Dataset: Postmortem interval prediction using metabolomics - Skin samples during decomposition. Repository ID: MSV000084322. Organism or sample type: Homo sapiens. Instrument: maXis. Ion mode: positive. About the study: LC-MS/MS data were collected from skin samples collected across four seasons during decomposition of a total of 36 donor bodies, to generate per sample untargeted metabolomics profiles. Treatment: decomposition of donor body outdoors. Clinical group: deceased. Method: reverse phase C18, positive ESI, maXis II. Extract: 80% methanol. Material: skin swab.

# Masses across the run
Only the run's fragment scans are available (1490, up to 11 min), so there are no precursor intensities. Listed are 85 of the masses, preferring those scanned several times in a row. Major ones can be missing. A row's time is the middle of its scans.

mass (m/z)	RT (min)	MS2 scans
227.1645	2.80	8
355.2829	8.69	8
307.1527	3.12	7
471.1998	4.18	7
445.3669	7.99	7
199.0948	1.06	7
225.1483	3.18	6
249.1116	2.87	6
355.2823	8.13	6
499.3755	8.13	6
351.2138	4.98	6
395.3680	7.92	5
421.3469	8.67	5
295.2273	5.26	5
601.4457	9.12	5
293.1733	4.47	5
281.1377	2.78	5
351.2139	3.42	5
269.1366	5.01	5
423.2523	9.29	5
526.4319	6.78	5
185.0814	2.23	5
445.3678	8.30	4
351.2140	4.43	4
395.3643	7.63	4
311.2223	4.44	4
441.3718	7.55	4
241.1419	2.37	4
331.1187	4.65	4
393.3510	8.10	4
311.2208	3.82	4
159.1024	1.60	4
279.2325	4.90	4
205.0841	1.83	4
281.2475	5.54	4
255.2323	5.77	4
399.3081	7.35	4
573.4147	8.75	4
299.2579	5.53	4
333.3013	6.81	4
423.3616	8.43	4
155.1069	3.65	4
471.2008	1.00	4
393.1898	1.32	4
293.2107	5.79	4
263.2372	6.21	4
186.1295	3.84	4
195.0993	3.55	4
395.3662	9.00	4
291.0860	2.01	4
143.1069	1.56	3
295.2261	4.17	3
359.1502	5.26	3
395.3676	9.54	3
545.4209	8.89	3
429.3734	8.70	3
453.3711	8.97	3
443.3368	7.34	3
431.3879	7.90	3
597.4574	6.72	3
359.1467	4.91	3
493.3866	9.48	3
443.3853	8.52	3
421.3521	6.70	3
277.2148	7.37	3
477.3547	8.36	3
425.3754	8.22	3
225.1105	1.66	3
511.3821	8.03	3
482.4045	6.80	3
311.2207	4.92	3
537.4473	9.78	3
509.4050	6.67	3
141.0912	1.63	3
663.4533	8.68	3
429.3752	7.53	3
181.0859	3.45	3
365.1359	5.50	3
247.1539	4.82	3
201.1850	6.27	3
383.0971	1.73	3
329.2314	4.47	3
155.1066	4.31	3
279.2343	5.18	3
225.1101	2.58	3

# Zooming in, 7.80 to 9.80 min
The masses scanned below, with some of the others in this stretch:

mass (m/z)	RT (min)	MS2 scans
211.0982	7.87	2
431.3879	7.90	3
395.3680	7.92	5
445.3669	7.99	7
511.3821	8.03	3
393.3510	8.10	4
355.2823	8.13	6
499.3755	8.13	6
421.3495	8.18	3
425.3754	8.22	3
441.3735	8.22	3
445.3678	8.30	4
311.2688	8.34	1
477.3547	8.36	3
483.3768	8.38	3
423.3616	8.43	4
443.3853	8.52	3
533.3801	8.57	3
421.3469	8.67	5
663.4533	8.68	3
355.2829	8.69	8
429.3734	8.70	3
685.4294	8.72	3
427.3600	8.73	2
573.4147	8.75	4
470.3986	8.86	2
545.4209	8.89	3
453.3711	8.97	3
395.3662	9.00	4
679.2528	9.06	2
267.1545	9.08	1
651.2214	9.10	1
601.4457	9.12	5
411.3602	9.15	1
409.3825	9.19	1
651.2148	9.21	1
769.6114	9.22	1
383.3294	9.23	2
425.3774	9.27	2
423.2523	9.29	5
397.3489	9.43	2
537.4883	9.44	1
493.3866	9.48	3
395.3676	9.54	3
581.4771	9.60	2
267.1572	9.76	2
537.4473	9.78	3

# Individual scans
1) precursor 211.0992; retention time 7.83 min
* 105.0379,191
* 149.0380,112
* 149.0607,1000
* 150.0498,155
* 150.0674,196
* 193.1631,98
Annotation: Ion formula probably C8H19O4S+. A better scan would help confirm this. Some main peaks are unassigned, so the spectrum may be mixed.

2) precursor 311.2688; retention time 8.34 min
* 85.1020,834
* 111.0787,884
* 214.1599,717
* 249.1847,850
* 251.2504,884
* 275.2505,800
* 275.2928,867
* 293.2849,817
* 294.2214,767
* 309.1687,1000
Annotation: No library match. No confident formula. Losses from the precursor: HCl to 275.2928, 2 H2O to 275.2505, C2H4O2 to 251.2504. Fragments with one fitting formula: 85.1020 C6H13+.

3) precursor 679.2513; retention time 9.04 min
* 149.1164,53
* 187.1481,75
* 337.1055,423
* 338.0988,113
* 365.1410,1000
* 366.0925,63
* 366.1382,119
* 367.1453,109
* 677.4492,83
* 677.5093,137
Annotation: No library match. Ranked ion formulas (unconfirmed): C40H39O10+ 0.30. Fragments with one fitting formula: 149.1164 C7H17O3+.

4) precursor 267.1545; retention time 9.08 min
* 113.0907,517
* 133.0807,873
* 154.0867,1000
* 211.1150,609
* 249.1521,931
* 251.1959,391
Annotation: Ion formula probably C13H24NaO4+. A better scan would help confirm this.

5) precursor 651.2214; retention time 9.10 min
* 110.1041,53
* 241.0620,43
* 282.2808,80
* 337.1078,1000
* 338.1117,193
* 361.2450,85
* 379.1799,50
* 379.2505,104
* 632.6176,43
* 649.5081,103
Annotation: The ion is C36H36NaO10+. A better scan would help confirm this. (p = 0.96)

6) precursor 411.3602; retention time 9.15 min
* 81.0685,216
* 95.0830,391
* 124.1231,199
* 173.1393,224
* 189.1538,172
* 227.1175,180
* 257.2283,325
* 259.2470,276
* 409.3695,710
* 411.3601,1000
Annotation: Ion formula probably C29H47O+. A better scan would help confirm this. Some main peaks are unassigned, so the spectrum may be mixed.

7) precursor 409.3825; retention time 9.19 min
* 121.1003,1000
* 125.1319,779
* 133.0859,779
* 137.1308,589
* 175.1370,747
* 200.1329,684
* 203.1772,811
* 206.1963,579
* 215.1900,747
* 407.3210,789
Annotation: Fragments: 137.1308 C10H17+, 125.1319 C9H17+, 121.1003 C9H13+. Ion formula probably C30H49+. Some main peaks are unassigned, so the spectrum may be mixed.

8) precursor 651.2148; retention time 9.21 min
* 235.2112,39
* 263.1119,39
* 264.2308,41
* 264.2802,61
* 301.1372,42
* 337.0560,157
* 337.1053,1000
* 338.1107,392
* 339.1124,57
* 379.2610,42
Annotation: The ion is C36H36NaO10+. A better scan would help confirm this. (p = 0.95)

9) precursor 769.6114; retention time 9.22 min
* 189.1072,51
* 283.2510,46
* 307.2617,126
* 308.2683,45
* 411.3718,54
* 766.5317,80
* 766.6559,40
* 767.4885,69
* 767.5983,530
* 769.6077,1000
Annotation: Ion formula probably C43H86NaO9+. This ion alone may not settle the call.

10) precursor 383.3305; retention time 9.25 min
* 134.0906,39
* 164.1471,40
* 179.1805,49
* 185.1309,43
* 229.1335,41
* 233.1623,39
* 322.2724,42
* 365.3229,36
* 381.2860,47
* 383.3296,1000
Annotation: Assigned product ions: 365.3229 C27H41+, 185.1309 C14H17+, 179.1805 C13H23+. Ion formula probably C27H43O+.

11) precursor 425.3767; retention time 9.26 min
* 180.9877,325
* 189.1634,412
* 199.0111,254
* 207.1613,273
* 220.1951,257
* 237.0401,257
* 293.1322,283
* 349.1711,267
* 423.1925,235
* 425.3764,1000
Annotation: Ion formula probably C30H49O+. Some main peaks are unassigned, so the spectrum may be mixed.

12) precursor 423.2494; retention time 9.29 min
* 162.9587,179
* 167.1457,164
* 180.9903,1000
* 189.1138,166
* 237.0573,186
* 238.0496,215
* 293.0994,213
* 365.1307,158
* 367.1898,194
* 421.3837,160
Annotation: Assigned product ions: 367.1898 C16H32O7P+, 189.1138 C9H17O4+, 180.9903 C4H6O6P+. Ion formula probably C20H40O7P+. Some main peaks are unassigned, so the spectrum may be mixed.

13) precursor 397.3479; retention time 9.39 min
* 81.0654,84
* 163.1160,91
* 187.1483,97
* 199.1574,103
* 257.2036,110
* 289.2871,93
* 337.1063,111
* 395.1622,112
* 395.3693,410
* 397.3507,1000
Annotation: Ion formula probably C28H45O+. A better scan would help confirm this.

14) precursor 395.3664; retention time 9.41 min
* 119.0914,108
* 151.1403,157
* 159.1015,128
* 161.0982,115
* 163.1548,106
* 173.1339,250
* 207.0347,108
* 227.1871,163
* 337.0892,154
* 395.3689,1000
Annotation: Ion formula probably C29H47+. A better scan would help confirm this.

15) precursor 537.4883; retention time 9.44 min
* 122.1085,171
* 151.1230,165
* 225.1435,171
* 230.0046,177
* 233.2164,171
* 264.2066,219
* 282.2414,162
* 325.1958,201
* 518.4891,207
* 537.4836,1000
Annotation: Ion formula probably C34H65O4+. This ion alone may not settle the call. Some main peaks are unassigned, so the spectrum may be mixed.

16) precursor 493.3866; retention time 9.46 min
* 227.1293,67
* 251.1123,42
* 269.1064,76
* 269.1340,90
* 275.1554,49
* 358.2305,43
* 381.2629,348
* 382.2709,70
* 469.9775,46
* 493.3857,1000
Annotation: Likely formula C28H54O5 ([M+Na]+, ion C28H54NaO5+). A better scan would help confirm this. (p = 0.75).
Structure candidates for C28H54O5 [M+Na]+, most likely first: 2-ethylhexyl 6-[6-(2-ethylhexoxy)-6-oxohexoxy]hexanoate, CCCCC(CC)COC(=O)CCCCCOCCCCCC(=O)OCC(CC)CCCC: 0.15; not listed: 0.85

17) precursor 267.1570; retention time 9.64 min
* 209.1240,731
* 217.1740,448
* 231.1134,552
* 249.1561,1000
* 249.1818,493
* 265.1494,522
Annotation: Ion formula probably C15H23O4+. A better scan would help confirm this.

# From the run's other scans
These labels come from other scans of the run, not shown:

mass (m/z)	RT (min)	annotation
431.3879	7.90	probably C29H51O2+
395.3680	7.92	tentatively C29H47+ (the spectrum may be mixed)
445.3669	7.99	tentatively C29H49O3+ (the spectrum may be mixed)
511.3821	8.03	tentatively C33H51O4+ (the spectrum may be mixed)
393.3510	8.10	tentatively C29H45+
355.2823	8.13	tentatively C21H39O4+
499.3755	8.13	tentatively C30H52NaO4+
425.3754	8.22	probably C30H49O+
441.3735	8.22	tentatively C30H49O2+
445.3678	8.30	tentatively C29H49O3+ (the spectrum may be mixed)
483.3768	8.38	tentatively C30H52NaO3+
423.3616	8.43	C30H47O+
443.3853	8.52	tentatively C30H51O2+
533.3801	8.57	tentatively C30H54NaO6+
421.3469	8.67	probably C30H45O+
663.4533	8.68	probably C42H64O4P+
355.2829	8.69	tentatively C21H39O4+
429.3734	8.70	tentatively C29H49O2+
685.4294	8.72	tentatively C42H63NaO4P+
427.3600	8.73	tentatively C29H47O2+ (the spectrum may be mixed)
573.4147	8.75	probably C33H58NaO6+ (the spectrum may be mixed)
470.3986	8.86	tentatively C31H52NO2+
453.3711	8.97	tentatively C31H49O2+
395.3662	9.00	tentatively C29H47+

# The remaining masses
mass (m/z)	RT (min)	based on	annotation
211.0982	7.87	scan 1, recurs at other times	tentatively C8H19O4S+ (the spectrum may be mixed) (perhaps background, or a peak's tail)
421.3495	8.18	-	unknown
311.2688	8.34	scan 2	unknown
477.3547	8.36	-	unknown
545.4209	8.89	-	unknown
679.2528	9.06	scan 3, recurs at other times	unknown (perhaps background, or a peak's tail)
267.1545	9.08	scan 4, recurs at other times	tentatively C13H24NaO4+ (perhaps background, or a peak's tail)
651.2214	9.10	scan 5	probably C36H36NaO10+
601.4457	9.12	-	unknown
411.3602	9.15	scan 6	tentatively C29H47O+ (the spectrum may be mixed)
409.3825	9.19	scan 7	tentatively C30H49+ (the spectrum may be mixed)
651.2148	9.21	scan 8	probably C36H36NaO10+
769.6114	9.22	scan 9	tentatively C43H86NaO9+
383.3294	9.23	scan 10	tentatively C27H43O+
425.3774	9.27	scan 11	tentatively C30H49O+ (the spectrum may be mixed)
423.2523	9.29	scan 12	tentatively C20H40O7P+ (the spectrum may be mixed)
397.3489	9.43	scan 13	tentatively C28H45O+
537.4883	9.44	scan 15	tentatively C34H65O4+ (the spectrum may be mixed)
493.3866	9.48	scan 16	probably C28H54O5 [M+Na]+
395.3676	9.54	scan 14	tentatively C29H47+
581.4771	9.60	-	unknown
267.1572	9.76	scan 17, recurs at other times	tentatively C15H23O4+ (perhaps background, or a peak's tail)
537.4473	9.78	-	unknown